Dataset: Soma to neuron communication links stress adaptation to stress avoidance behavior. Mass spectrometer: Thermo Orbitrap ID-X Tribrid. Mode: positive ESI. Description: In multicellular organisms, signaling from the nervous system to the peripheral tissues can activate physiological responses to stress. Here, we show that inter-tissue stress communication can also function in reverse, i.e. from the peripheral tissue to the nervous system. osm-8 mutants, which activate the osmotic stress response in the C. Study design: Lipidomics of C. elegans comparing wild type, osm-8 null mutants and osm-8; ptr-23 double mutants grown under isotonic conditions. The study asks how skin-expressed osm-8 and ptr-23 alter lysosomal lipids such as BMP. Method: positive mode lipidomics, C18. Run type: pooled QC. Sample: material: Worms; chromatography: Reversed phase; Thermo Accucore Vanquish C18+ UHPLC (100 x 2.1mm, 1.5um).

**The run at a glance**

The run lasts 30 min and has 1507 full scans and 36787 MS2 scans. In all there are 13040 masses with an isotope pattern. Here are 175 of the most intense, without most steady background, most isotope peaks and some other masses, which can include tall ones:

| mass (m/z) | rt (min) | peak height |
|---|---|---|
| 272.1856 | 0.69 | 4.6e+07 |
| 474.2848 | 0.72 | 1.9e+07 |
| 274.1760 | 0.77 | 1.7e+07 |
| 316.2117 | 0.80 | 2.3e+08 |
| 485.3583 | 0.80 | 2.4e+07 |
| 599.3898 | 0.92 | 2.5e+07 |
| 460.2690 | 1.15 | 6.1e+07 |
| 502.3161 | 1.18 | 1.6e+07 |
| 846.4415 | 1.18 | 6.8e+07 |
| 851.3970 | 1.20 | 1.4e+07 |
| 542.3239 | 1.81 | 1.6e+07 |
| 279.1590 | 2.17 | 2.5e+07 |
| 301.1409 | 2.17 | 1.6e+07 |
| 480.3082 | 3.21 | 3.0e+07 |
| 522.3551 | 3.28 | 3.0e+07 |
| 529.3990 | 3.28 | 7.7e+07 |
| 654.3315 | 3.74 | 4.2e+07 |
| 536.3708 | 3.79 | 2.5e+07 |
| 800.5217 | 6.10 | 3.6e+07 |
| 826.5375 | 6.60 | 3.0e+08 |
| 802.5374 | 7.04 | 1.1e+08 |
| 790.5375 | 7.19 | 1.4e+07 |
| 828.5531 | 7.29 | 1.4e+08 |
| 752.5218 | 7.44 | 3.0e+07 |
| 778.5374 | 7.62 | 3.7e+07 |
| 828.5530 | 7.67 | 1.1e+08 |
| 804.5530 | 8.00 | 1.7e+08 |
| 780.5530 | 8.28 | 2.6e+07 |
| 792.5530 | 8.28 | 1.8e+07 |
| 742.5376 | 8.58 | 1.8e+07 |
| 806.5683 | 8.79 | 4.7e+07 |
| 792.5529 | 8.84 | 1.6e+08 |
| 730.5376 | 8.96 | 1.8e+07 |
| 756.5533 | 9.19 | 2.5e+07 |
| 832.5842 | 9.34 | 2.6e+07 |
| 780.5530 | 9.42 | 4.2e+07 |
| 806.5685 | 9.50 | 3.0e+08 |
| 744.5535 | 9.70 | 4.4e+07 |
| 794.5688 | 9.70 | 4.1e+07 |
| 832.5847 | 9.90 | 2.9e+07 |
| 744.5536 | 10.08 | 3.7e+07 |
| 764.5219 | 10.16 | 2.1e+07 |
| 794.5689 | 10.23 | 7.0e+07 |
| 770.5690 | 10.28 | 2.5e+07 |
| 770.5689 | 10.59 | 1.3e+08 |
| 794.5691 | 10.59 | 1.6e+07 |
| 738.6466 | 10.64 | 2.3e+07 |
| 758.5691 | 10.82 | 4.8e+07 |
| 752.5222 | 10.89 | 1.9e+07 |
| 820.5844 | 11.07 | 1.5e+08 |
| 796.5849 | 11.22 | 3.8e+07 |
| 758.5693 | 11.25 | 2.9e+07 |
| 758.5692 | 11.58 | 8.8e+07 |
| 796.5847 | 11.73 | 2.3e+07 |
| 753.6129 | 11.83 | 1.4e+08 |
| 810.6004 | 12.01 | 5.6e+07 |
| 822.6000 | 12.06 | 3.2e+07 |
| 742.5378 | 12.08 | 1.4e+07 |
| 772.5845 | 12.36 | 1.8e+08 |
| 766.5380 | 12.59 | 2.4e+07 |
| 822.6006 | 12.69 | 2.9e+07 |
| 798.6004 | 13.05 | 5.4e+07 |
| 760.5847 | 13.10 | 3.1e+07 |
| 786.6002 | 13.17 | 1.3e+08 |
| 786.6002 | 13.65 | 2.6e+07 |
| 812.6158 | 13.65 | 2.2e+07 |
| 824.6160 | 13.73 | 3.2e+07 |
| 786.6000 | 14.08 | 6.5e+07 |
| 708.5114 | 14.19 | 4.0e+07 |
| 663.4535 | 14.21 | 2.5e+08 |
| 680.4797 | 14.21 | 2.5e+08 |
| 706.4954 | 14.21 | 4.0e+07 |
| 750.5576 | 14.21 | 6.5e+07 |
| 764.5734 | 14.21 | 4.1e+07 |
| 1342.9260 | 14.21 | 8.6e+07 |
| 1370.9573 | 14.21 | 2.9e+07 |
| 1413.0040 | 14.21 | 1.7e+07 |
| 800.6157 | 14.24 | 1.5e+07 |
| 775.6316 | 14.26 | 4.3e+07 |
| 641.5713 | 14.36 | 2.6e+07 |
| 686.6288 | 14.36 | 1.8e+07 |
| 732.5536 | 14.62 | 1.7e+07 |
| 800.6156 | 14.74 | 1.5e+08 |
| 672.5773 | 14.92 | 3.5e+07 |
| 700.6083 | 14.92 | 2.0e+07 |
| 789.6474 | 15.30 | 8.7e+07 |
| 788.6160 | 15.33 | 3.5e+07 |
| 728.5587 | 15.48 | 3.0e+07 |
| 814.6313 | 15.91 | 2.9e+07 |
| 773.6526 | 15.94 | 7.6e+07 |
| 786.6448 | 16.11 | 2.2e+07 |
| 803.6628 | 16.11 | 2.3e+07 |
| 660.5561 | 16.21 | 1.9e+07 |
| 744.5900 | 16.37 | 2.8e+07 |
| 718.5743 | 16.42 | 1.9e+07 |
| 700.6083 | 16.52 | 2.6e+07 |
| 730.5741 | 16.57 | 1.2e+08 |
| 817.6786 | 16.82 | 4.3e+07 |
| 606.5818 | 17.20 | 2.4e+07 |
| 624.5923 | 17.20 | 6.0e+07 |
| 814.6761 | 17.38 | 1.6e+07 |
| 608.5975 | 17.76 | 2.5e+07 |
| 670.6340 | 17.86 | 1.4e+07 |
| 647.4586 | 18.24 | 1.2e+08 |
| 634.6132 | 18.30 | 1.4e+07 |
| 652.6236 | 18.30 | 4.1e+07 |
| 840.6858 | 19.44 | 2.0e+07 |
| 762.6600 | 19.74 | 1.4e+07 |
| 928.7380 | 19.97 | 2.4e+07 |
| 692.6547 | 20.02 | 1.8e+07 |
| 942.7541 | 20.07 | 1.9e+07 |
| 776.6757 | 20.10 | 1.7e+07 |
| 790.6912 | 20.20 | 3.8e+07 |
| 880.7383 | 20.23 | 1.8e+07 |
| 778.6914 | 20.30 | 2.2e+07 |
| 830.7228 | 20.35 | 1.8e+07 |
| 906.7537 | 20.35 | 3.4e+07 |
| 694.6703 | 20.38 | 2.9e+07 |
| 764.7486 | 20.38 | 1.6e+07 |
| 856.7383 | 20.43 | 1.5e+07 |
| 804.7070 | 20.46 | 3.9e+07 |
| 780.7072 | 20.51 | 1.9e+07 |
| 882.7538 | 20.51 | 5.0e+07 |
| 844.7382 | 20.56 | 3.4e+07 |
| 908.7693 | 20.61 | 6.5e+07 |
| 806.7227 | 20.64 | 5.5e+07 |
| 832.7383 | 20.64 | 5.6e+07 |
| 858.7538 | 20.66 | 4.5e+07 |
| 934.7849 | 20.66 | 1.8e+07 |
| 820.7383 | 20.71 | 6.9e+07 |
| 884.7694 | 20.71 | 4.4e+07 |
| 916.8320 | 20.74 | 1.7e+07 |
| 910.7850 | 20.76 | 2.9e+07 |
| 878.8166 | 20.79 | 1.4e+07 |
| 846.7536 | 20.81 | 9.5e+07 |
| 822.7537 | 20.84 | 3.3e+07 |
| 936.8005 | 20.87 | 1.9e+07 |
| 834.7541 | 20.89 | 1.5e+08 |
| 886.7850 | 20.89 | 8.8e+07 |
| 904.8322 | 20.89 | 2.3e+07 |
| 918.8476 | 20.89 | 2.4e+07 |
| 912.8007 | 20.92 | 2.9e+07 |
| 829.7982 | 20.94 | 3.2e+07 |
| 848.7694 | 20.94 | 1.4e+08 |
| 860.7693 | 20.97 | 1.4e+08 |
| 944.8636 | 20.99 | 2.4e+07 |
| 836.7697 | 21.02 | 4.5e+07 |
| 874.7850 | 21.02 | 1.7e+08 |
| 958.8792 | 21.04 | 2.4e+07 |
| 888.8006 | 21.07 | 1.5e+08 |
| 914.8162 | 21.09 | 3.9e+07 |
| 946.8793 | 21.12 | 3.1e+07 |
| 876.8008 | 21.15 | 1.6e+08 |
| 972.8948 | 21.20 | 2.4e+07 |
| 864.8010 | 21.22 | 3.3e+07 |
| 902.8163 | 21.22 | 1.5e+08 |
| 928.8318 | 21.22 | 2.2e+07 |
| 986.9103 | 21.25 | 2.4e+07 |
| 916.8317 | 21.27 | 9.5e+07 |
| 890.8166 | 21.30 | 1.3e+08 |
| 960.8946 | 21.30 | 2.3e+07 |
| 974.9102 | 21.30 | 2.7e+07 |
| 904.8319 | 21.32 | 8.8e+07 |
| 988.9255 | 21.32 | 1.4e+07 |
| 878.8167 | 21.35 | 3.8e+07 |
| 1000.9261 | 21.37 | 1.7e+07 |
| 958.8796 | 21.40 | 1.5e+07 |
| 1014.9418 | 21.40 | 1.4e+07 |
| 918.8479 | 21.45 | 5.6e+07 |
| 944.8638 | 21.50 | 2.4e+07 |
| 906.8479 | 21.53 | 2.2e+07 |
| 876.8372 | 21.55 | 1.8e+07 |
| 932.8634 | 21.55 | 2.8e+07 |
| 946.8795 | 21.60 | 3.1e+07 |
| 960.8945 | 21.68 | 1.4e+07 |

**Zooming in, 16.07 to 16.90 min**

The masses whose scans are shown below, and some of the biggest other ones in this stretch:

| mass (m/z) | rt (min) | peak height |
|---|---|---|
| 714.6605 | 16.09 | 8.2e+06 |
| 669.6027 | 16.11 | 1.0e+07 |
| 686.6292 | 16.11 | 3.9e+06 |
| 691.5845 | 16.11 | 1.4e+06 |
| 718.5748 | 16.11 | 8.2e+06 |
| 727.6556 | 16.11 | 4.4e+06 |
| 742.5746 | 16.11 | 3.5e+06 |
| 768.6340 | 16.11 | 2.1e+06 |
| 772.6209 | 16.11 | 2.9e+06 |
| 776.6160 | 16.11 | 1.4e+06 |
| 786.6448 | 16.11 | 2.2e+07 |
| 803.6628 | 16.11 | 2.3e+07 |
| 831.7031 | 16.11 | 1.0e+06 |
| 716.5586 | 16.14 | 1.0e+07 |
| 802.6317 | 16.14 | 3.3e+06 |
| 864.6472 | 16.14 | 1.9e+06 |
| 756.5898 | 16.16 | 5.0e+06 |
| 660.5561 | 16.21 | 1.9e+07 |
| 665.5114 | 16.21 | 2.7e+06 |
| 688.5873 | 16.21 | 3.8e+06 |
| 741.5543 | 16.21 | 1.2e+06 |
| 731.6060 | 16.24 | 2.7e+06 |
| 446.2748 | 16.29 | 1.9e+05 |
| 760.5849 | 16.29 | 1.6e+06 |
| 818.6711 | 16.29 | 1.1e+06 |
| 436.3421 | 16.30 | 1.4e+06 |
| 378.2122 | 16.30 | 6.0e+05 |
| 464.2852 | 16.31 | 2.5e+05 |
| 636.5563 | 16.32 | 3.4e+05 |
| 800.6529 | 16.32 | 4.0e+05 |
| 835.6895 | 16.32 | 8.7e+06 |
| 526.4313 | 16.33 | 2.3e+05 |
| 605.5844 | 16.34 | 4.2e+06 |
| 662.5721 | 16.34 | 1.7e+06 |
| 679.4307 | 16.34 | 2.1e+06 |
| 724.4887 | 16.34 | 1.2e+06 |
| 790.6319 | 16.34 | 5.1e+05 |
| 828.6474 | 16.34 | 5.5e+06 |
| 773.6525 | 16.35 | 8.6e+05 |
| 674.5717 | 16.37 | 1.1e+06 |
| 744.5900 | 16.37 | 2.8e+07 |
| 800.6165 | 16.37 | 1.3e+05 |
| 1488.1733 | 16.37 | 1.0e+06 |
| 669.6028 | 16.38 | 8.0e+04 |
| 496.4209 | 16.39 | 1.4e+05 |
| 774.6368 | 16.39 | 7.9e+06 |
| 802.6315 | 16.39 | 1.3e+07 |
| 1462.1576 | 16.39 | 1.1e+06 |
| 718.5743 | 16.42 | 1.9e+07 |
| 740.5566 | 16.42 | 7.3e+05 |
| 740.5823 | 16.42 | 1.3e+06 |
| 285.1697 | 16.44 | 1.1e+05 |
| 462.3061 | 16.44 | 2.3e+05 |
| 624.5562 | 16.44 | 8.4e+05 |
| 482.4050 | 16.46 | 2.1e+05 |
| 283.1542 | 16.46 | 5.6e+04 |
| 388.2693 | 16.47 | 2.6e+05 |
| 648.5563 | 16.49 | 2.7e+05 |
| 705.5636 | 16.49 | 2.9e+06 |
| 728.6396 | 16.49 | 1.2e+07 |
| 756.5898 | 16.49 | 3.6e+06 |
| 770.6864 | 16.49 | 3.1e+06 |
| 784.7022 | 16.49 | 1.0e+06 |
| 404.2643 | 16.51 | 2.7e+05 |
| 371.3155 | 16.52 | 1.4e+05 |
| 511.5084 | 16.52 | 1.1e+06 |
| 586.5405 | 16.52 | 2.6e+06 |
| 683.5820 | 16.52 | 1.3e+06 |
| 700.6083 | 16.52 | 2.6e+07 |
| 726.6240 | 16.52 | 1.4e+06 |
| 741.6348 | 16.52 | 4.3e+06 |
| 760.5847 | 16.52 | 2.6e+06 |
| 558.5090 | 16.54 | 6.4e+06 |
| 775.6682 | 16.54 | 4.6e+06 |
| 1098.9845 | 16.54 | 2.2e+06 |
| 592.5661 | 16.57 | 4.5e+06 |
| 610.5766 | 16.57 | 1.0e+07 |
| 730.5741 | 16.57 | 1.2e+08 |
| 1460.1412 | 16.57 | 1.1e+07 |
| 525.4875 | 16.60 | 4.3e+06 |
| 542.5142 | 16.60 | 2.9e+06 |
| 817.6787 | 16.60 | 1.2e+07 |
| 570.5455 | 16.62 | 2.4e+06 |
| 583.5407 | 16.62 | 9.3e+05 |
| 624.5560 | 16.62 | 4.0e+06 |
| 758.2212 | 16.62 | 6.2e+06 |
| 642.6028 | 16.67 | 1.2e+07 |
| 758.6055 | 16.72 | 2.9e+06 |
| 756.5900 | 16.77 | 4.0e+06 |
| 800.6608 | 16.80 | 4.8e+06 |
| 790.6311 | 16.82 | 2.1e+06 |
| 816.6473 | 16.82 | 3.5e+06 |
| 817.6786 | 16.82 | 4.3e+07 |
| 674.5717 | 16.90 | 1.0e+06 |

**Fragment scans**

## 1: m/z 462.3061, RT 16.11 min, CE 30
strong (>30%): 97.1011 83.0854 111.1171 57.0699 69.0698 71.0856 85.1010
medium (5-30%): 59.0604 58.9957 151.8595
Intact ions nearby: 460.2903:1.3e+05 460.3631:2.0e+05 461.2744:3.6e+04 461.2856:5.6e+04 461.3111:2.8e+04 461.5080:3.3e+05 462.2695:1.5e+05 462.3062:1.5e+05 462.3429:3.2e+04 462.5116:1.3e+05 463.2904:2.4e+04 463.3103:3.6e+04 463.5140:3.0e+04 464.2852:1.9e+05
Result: Small ions: 97.1011 C7H13+, 85.1010 C6H13+, 83.0854 C6H11+, 71.0856 C5H11+, 69.0698 C5H9+, 59.0604 C2H7N2+, 57.0699 C4H9+. The spectrum may be mixed.

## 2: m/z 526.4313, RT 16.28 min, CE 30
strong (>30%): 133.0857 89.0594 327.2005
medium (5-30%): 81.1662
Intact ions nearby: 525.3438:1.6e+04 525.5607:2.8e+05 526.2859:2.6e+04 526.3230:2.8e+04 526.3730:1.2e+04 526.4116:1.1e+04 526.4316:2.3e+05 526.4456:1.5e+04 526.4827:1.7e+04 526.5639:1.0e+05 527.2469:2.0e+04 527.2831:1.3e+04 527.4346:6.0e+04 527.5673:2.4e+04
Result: C27H60NO8+; most likely C27H56O8 as [M+NH4]+. No structure assigned. (p = 0.98). Likely class: Organooxygen compounds.
Peak formulas, by exact mass: m/z 327.2005 C14H31O8+ (loss of C13H29N)

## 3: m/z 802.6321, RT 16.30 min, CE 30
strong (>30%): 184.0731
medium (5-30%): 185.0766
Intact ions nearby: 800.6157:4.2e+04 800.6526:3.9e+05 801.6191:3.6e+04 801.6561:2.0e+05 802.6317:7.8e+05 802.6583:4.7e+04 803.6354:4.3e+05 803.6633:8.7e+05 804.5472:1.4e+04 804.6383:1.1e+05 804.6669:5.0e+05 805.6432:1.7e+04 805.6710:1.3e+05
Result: [M+H]+ of PC 37:1, C45H88NO8P. (p = 1.00).
Peak formulas, by exact mass: m/z 184.0731 C5H15NO4P+

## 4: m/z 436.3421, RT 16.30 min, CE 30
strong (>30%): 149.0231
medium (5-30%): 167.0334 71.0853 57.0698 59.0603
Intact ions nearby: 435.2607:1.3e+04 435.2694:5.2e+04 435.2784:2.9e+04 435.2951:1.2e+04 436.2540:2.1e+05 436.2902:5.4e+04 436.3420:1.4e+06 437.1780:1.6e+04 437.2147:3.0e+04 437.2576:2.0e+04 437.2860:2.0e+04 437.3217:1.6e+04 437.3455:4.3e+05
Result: C26H46NO4+; most likely C26H42O4 as [M+NH4]+. No structure assigned. (p = 0.96). Likely class: Benzene and substituted derivatives.
Peak formulas, by exact mass: m/z 57.0698 C4H9+; m/z 71.0853 C5H11+; m/z 149.0231 C8H5O3+; m/z 167.0334 C8H7O4+

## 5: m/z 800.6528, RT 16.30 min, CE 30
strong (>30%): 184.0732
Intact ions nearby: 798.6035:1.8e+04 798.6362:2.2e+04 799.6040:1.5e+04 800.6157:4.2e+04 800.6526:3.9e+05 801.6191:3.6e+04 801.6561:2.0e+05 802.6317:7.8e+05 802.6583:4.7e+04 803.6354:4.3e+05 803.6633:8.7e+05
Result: Level 3: PC O-38:2 | C46H90NO7P | [M+H]+.
Peak formulas, by exact mass: m/z 184.0732 C5H15NO4P+

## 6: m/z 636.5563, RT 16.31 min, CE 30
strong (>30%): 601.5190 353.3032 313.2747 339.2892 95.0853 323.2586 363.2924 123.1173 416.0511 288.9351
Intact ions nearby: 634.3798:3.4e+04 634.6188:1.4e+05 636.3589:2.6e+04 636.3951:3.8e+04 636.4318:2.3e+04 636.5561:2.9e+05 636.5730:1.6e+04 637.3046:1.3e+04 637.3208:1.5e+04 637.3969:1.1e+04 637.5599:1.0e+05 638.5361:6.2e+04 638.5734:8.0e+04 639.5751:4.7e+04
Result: Level 3: DG 36:3 | C39H70O5 | [M+NH4]+.
Peak formulas, by exact mass: m/z 95.0853 C7H11+; m/z 123.1173 C9H15+; m/z 339.2892 C21H39O3+; m/z 601.5190 C39H69O4+ (loss of H2O + NH3)

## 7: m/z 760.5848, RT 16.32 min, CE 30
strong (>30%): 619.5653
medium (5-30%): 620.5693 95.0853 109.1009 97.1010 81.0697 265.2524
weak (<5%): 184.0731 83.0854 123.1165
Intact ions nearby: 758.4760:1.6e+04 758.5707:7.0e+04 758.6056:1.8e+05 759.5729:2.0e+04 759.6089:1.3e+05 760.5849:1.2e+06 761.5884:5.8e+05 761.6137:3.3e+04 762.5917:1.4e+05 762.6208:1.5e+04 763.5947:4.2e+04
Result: PE 37:1, C42H82NO8P, [M+H]+; phosphatidylethanolamine by its class-specific fragments.
Peak formulas, by exact mass: m/z 81.0697 C6H9+; m/z 83.0854 C6H11+; m/z 95.0853 C7H11+; m/z 97.1010 C7H13+; m/z 109.1009 C8H13+; m/z 123.1165 C9H15+; m/z 265.2524 C18H33O+; m/z 619.5653 C40H75O4+ (loss of C2H8NO4P)

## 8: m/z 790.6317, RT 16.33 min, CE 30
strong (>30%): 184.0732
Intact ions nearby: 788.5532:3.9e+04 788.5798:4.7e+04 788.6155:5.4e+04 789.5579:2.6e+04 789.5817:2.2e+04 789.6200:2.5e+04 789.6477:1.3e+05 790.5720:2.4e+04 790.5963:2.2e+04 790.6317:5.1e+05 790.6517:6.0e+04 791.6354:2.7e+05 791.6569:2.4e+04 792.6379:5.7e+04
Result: Ion formula C44H89NO8P+; adduct and structure open. (p = 1.00).
Peak formulas, by exact mass: m/z 184.0732 C5H15NO4P+

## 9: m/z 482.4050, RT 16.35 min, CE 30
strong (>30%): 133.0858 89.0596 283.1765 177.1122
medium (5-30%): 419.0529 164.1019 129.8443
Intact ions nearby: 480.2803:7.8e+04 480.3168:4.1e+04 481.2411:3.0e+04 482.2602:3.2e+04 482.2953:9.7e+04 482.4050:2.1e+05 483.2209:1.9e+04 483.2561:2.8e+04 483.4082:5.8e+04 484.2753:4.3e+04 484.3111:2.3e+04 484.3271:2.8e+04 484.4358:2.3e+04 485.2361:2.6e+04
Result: C25H56NO7+; most likely C25H52O7 as [M+NH4]+. No structure assigned. (p = 0.91). Likely class: Organooxygen compounds.
Structure candidates for C25H52O7 [M+NH4]+, most likely first: 0.28 CCCCCCCCCCCCCOCCOCCOCCOCCOCCOCCO; 0.06 CCCCCCCCCCCC(C)OCCOCCOCCOCCOCCOCCO (in silico); 0.66 not listed

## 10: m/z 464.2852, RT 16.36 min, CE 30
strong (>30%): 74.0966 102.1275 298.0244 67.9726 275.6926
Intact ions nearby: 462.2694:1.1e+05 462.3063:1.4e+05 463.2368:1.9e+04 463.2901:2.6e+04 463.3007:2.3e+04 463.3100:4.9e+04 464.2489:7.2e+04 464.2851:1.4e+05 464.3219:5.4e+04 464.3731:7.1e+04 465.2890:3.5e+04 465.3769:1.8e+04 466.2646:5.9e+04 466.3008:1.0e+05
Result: Ion formula probably C22H42NO9+. This ion alone may not settle the call. (p = 0.81) The spectrum may be mixed.
Peak formulas, by exact mass: m/z 74.0966 C4H12N+; m/z 102.1275 C6H16N+

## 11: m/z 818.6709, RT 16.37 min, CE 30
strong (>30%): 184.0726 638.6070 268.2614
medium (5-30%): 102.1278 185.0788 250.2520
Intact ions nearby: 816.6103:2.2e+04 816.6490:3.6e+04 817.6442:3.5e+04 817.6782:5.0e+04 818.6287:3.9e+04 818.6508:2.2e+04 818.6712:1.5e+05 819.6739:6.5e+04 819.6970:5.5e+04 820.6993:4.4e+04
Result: Losses from the precursor: C6H12O6 to 638.6070. Small ions: 102.1278 C6H16N+.

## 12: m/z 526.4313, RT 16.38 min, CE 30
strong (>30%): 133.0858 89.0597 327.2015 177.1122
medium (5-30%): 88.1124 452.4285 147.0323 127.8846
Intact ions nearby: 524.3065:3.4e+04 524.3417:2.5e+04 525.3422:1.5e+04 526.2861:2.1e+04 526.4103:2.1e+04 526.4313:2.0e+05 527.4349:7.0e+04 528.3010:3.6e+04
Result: C27H60NO8+; most likely C27H56O8 as [M+NH4]+. No structure assigned. (p = 0.96).
Structure candidates for C27H56O8 [M+NH4]+, most likely first: 0.19 CCCCCCCCCCCCCOCCOCCOCCOCCOCCOCCOCCO; 0.10 CCCCCCCCCCCC(C)OCCOCCOCCOCCOCCOCCOCCO (in silico); 0.71 not listed
Peak formulas, by exact mass: m/z 327.2015 C14H31O8+ (loss of C13H29N)

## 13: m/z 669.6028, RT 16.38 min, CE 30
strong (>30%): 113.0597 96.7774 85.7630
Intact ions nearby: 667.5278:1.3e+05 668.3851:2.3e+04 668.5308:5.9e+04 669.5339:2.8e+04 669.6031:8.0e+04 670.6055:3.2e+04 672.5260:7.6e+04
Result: C41H81O6+; most likely C41H80O6 as [M+H]+. No structure assigned. This scan alone may not settle the call. (p = 0.72).
Peak formulas, by exact mass: m/z 113.0597 C6H9O2+

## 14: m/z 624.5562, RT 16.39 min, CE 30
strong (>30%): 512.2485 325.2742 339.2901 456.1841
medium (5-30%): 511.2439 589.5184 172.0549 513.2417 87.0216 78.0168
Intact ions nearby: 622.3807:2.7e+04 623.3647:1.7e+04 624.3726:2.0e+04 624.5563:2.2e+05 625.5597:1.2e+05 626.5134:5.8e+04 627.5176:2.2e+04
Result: Level 3: DG 17:1_18:1 | C38H70O5 | [M+NH4]+.
Peak formulas, by exact mass: m/z 589.5184 C38H69O4+ (loss of H2O + NH3)

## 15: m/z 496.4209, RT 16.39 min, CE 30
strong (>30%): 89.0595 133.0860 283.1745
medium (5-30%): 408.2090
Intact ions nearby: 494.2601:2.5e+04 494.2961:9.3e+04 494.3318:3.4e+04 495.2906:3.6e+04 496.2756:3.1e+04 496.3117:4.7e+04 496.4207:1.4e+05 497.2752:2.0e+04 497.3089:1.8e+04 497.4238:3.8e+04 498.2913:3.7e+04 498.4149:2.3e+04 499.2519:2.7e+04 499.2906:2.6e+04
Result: Ion formula probably C26H58NO7+. (p = 0.62).
Structure candidates for C26H54O7 [M+NH4]+, most likely first: 0.18 3,6,9,12,15,18-Hexaoxadotriacontan-1-ol, CCCCCCCCCCCCCCOCCOCCOCCOCCOCCOCCO; 0.82 not listed
Peak formulas, by exact mass: m/z 283.1745 C12H27O7+

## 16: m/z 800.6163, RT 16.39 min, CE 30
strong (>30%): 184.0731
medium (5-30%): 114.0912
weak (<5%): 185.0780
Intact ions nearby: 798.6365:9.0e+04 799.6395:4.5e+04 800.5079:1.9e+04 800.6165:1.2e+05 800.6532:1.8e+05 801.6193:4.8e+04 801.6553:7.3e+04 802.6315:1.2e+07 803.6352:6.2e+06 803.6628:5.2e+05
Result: Ion formula probably C45H87NO8P+.
Peak formulas, by exact mass: m/z 114.0912 C6H12NO+; m/z 184.0731 C5H15NO4P+

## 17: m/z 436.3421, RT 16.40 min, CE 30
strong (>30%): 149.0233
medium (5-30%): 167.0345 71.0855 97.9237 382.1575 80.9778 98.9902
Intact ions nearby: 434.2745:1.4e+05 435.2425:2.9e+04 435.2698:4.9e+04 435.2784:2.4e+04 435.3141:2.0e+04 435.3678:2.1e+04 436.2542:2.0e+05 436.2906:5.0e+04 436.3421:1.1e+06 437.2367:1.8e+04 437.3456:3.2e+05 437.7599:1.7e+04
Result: C26H46NO4+; most likely C26H42O4 as [M+NH4]+. No structure assigned. (p = 0.90). Likely class: Benzene and substituted derivatives. This scan alone may not settle the call.
Peak formulas, by exact mass: m/z 71.0855 C5H11+; m/z 149.0233 C8H5O3+; m/z 167.0345 C8H7O4+

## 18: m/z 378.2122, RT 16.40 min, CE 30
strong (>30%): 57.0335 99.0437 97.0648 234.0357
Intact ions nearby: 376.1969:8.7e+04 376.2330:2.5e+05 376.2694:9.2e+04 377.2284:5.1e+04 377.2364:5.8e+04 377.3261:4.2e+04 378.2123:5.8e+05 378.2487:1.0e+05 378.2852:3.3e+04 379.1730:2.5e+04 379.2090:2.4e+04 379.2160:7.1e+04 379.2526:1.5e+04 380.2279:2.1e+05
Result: Ion formula C17H32NO8+; adduct and structure open. This scan alone may not settle the call. (p = 0.91).
Peak formulas, by exact mass: m/z 57.0335 C3H5O+; m/z 97.0648 C6H9O+; m/z 99.0437 C5H7O2+; m/z 234.0357 C8H10O8+•

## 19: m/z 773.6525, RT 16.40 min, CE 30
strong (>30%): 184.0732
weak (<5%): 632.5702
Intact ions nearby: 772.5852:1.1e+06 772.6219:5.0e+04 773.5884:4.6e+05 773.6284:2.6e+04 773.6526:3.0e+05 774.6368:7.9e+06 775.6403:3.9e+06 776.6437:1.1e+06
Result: [M+H]+ of SM 39:1;O2, C44H89N2O6P. (p = 0.97).
Peak formulas, by exact mass: m/z 184.0732 C5H15NO4P+

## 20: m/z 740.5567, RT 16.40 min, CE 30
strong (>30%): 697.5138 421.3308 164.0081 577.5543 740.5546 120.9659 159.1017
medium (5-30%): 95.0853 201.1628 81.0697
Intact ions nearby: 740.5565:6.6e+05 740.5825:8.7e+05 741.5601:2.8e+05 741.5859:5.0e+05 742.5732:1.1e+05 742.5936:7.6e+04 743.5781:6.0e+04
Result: Likely the lipid PE O-35:1 (C40H80NO7P, [M+Na]+). (p = 0.79) The spectrum may be mixed.
Peak formulas, by exact mass: m/z 81.0697 C6H9+; m/z 95.0853 C7H11+; m/z 159.1017 C8H15O3+; m/z 164.0081 C2H8NNaO4P+; m/z 201.1628 C15H21+; m/z 421.3308 C26H45O4+; m/z 577.5543 C38H73O3+ (loss of C2H7NNaO4P); m/z 697.5138 C38H75NaO7P+ (loss of C2H5N); m/z 740.5546 C40H80NNaO7P+ (precursor)

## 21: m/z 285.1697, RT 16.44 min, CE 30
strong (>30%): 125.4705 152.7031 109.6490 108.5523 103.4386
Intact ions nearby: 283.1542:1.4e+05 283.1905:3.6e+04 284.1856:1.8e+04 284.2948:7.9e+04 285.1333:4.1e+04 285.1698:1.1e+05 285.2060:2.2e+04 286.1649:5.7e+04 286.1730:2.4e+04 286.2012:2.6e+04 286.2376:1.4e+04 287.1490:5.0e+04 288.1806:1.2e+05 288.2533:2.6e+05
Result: Ion formula probably C15H25O5+. This ion alone may not settle the call. Much of the strong signal is not assigned to this ion.

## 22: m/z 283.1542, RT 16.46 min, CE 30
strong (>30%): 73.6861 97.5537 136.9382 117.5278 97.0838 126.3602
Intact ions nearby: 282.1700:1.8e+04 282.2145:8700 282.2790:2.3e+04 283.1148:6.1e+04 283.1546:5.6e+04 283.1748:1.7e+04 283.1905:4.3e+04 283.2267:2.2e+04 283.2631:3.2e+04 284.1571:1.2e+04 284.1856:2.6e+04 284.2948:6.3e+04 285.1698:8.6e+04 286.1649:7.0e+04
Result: Ion formula probably C15H23O5+. This ion alone may not settle the call. Much of the strong signal is not assigned to this ion. The spectrum may be mixed.

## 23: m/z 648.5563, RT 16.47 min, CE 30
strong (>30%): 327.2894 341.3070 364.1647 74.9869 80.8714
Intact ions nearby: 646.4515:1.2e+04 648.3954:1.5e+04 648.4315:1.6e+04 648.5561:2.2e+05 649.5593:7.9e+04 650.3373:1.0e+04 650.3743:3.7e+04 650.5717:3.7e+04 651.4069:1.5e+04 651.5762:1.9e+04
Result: Ion formula probably C40H74NO5+. (p = 0.71).
Peak formulas, by exact mass: m/z 327.2894 C20H39O3+; m/z 341.3070 C24H39N+•

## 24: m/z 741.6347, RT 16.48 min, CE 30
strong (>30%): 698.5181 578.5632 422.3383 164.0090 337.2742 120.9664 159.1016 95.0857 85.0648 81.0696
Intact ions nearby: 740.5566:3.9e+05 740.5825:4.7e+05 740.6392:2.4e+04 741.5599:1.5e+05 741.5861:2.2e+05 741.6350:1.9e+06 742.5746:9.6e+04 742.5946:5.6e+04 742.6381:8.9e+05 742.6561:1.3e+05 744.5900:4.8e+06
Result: Ion formula C43H85N2O7+; adduct and structure open. This ion alone may not settle the call. (p = 0.93).
Peak formulas, by exact mass: m/z 81.0696 C6H9+; m/z 85.0648 C5H9O+; m/z 95.0857 C7H11+; m/z 159.1016 C8H15O3+; m/z 422.3383 C26H46O4+•; m/z 578.5632 C41H72N+

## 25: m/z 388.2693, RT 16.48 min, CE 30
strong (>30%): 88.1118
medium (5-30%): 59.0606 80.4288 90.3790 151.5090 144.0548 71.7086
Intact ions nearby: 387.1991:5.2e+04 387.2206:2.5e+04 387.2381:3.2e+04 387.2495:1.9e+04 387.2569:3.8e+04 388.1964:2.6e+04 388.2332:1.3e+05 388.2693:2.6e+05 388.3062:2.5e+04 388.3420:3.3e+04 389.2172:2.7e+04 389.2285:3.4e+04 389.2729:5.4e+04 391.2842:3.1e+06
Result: Ion formula probably C20H38NO6+. This ion alone may not settle the call. (p = 0.68).
Peak formulas, by exact mass: m/z 88.1118 C5H14N+

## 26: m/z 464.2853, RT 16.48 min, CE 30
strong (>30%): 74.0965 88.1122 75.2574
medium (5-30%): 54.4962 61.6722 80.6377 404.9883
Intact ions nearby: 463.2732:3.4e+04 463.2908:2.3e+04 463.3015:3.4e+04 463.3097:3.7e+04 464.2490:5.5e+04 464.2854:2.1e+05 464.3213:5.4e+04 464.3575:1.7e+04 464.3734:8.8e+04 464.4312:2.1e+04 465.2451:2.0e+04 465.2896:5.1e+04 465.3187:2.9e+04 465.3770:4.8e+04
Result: Ion formula probably C22H42NO9+. This ion alone may not settle the call. (p = 0.56) The spectrum may be mixed.
Peak formulas, by exact mass: m/z 74.0965 C4H12N+; m/z 88.1122 C5H14N+

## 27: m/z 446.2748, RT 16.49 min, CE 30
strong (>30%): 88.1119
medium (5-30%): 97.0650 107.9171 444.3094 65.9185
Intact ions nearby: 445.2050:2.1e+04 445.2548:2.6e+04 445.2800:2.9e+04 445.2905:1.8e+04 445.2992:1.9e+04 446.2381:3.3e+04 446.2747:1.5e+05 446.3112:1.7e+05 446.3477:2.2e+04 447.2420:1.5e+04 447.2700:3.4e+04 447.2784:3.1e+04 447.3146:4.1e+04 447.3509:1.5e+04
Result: Small ions: 97.0650 C6H9O+, 88.1119 C5H14N+. Tentative formulas, best first: C22H40NO8+ 0.35. The spectrum may be mixed.

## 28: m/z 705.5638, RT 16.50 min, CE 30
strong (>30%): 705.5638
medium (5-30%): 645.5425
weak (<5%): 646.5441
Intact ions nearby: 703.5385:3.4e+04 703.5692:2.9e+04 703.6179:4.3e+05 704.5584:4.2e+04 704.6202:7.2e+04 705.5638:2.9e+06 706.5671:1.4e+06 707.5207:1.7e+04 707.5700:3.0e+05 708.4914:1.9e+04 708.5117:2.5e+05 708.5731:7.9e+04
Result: C41H78NaO7+; most likely C41H78O7 as [M+Na]+. No structure assigned. This ion alone may not settle the call. (p = 0.86).
Peak formulas, by exact mass: m/z 645.5425 C39H74NaO5+ (loss of C2H4O2); m/z 705.5638 C41H78NaO7+ (precursor)

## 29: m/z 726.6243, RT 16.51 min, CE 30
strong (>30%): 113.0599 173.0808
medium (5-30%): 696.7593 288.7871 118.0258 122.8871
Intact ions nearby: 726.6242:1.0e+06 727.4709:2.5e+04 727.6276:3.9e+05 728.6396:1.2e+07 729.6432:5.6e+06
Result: Tentative formulas, best first: C43H84NO7+ 0.62. Top candidate: [M+H]+ of C43H83NO7. Assuming C43H84NO7+: assigned ions: 173.0808 C8H13O4+, 113.0599 C6H9O2+.

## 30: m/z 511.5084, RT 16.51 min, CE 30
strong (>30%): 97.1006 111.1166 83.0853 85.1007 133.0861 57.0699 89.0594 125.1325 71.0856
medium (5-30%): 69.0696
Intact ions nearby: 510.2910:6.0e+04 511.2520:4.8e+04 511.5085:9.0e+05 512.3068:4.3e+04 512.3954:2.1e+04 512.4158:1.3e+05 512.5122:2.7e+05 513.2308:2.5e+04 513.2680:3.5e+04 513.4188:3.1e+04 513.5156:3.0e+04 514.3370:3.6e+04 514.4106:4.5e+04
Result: Ion formula probably C33H67O3+. (p = 0.78).
Peak formulas, by exact mass: m/z 57.0699 C4H9+; m/z 69.0696 C5H9+; m/z 71.0856 C5H11+; m/z 83.0853 C6H11+; m/z 85.1007 C6H13+; m/z 97.1006 C7H13+; m/z 111.1166 C8H15+; m/z 125.1325 C9H17+

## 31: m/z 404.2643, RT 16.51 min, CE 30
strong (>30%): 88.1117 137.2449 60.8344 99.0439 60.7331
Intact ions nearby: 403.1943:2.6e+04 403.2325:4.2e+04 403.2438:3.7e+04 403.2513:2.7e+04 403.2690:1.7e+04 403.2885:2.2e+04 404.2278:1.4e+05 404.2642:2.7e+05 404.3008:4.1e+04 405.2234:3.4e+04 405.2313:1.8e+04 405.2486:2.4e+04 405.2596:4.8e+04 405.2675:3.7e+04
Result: Ion formula probably C20H38NO7+. This scan alone may not settle the call. (p = 0.86).
Peak formulas, by exact mass: m/z 88.1117 C5H14N+; m/z 99.0439 C5H7O2+

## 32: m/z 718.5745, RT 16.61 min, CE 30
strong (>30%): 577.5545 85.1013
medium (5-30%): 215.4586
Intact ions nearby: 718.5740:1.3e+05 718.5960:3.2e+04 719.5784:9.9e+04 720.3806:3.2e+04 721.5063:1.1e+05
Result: This mass peaks at the same time as that of scan 20, and the two masses fit one molecule, C40H80NO7P, as [M+Na]+ there and [M+H]+ here. That would make the ion C40H81NO7P+.
Peak formulas, by exact mass: m/z 85.1013 C6H13+; m/z 577.5545 C38H73O3+ (loss of C2H8NO4P)

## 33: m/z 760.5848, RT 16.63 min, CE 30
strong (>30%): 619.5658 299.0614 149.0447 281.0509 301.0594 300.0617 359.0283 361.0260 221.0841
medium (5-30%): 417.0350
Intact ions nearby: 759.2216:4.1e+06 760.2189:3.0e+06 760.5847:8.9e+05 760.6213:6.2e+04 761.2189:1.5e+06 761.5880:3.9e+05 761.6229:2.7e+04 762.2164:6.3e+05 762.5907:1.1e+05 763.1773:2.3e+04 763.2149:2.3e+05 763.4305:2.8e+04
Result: Losses from the precursor: C2H8NO4P to 619.5658. The spectrum may be mixed.

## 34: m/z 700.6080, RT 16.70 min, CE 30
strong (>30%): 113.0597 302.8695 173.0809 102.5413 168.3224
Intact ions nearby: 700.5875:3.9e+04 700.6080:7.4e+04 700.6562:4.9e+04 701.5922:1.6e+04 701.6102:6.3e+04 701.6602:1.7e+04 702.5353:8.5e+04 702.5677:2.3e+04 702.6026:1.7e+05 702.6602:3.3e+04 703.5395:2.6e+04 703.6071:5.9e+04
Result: Comes out with scan 28, and together they fit one molecule, C41H78O7, as [M+Na]+ there and [M+NH4]+ here. That would make the ion C41H82NO7+.
Peak formulas, by exact mass: m/z 113.0597 C6H9O2+; m/z 173.0809 C8H13O4+

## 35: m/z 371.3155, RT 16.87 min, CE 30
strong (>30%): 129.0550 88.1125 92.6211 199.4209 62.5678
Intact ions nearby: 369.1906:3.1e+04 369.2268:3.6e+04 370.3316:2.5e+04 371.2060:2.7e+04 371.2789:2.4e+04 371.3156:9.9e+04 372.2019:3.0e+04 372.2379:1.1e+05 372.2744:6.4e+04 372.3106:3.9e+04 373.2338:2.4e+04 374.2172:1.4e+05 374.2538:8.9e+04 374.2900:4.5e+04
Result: Ion formula C22H43O4+; adduct and structure open. This scan alone may not settle the call. Much of the strong signal is not assigned to this ion.

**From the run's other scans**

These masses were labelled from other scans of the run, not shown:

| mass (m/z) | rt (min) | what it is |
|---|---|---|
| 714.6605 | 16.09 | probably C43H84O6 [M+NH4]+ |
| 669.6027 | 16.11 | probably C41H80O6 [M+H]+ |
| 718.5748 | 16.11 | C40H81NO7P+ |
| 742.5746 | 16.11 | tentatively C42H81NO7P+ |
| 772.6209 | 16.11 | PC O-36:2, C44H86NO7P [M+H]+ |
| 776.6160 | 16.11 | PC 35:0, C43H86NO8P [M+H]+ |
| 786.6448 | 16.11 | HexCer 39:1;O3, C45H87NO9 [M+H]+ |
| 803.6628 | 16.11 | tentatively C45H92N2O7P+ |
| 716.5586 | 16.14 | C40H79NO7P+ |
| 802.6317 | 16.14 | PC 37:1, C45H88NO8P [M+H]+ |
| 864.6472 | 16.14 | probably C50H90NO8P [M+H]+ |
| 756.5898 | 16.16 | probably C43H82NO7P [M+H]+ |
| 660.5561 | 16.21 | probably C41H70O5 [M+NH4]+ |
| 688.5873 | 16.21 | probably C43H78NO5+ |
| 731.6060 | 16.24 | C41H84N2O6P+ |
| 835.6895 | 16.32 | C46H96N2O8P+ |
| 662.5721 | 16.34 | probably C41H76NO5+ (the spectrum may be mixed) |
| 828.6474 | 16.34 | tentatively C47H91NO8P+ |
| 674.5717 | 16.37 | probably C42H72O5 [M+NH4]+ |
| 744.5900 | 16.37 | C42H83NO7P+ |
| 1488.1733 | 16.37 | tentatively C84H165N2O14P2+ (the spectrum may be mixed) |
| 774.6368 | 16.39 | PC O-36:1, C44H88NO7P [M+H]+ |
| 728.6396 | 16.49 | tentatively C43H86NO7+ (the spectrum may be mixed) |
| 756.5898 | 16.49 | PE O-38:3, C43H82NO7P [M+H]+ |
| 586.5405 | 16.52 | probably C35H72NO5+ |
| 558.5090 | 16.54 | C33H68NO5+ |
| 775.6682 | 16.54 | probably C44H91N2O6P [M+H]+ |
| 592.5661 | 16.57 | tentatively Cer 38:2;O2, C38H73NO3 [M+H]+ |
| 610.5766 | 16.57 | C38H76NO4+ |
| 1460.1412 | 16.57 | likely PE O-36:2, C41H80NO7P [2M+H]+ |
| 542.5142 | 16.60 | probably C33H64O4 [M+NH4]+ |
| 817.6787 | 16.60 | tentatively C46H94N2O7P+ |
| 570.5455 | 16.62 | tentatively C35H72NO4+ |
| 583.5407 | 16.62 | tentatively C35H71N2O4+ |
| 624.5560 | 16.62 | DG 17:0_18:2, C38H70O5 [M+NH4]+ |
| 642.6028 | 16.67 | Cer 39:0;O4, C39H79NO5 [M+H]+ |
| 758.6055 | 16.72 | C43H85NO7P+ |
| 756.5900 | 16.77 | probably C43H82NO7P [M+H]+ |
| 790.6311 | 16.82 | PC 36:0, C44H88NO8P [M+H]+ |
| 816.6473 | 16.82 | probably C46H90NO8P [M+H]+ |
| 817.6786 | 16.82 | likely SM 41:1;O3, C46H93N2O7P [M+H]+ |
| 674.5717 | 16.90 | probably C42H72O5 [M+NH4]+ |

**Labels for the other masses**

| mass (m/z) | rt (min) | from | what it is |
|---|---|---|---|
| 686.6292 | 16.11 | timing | probably [M+NH4]+ of the molecule that gives 669.6027 (C41H80O6) |
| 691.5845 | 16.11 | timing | probably [M+Na]+ of the molecule that gives 669.6027 (C41H80O6) |
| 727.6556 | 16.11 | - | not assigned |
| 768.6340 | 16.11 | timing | probably [M+H-H2O]+ of the molecule that gives 786.6448 (HexCer 39:1;O3) |
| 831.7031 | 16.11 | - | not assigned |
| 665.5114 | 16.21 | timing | probably [M+Na]+ of the molecule that gives 660.5561 (C41H70O5) |
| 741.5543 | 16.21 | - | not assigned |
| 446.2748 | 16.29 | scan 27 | not assigned |
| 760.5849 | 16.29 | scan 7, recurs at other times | PE 37:1, C42H82NO8P [M+H]+ (perhaps background, or a peak's tail) |
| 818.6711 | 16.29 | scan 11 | not assigned |
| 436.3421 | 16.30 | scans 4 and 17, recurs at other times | probably C26H42O4 [M+NH4]+ (perhaps background, or a peak's tail) |
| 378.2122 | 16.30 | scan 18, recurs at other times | probably C17H32NO8+ (perhaps background, or a peak's tail) |
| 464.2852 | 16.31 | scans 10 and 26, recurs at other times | tentatively C22H42NO9+ (the spectrum may be mixed) (perhaps background, or a peak's tail) |
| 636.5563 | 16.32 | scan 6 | DG 36:3, C39H70O5 [M+NH4]+ |
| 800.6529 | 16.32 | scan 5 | PC O-38:2, C46H90NO7P [M+H]+ |
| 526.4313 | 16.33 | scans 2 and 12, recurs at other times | probably C27H56O8 [M+NH4]+ (perhaps background, or a peak's tail) |
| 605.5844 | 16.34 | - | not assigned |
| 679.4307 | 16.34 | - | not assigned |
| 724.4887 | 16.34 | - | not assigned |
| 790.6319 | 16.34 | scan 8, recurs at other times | C44H89NO8P+ (perhaps background, or a peak's tail) |
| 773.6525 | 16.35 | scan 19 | SM 39:1;O2, C44H89N2O6P [M+H]+ |
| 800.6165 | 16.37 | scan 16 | tentatively C45H87NO8P+ |
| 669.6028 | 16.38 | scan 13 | probably C41H80O6 [M+H]+ |
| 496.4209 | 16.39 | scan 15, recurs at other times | tentatively C26H58NO7+ (perhaps background, or a peak's tail) |
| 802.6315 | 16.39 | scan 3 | PC 37:1, C45H88NO8P [M+H]+ |
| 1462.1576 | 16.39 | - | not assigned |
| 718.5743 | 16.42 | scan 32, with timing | probably [M+H]+ of the molecule that gives 740.5566 (likely PE O-35:1) |
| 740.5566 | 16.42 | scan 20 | likely PE O-35:1, C40H80NO7P [M+Na]+ (the spectrum may be mixed) |
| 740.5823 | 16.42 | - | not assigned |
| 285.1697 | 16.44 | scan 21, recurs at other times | tentatively C15H25O5+ (the spectrum may be mixed) (perhaps background, or a peak's tail) |
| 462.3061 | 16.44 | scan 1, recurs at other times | not assigned (perhaps background, or a peak's tail) |
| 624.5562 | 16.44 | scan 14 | DG 17:1_18:1, C38H70O5 [M+NH4]+ |
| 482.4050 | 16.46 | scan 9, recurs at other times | probably C25H52O7 [M+NH4]+ (perhaps background, or a peak's tail) |
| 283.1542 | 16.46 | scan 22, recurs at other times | tentatively C15H23O5+ (the spectrum may be mixed) (perhaps background, or a peak's tail) |
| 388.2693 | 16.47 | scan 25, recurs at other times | tentatively C20H38NO6+ (perhaps background, or a peak's tail) |
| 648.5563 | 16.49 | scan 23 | tentatively C40H74NO5+ |
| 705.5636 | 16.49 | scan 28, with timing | probably [M+Na]+ of the molecule that gives 700.6083 (C41H78O7) |
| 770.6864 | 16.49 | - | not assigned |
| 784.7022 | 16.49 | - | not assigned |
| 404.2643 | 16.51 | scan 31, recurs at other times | tentatively C20H38NO7+ (perhaps background, or a peak's tail) |
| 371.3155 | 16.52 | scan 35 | probably C22H43O4+ (the spectrum may be mixed) |
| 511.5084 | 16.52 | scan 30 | tentatively C33H67O3+ |
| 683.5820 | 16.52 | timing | probably [M+H]+ of the molecule that gives 700.6083 (C41H78O7) |
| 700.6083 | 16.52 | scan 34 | probably C41H78O7 [M+NH4]+ (the spectrum may be mixed) |
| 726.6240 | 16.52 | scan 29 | not assigned |
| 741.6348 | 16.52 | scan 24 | probably C43H85N2O7+ |
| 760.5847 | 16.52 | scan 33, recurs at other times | not assigned (perhaps background, or a peak's tail) |
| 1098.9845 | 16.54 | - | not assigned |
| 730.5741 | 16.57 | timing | probably [M+H]+ of the molecule that gives 1460.1412 (likely PE O-36:2) |
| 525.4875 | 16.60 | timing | probably [M+H]+ of the molecule that gives 542.5142 (C33H64O4) |
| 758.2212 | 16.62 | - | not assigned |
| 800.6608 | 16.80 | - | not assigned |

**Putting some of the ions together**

- At 16.11 min, 2 masses probably come from one molecule, HexCer 39:1;O3 (C45H87NO9): 786.6448 [M+H]+ and 768.6340 [M+H-H2O]+.
- At 16.11 min, 3 masses probably come from one molecule, C41H80O6: 669.6027 [M+H]+, 691.5845 [M+Na]+ and 686.6292 [M+NH4]+.
- At 16.21 min, 2 masses probably come from one molecule, C41H70O5: 660.5561 [M+NH4]+ and 665.5114 [M+Na]+.
- At 16.42 min, 2 masses probably come from one molecule, likely PE O-35:1 (C40H80NO7P): 740.5566 [M+Na]+ and 718.5743 [M+H]+.
- At 16.52 min, 3 masses probably come from one molecule, C41H78O7: 700.6083 [M+NH4]+, 683.5820 [M+H]+ and 705.5636 [M+Na]+.
- At 16.57 min, 2 masses probably come from one molecule, likely PE O-36:2 (C41H80NO7P): 1460.1412 [2M+H]+ and 730.5741 [M+H]+.
- At 16.60 min, 2 masses probably come from one molecule, C33H64O4: 542.5142 [M+NH4]+ and 525.4875 [M+H]+.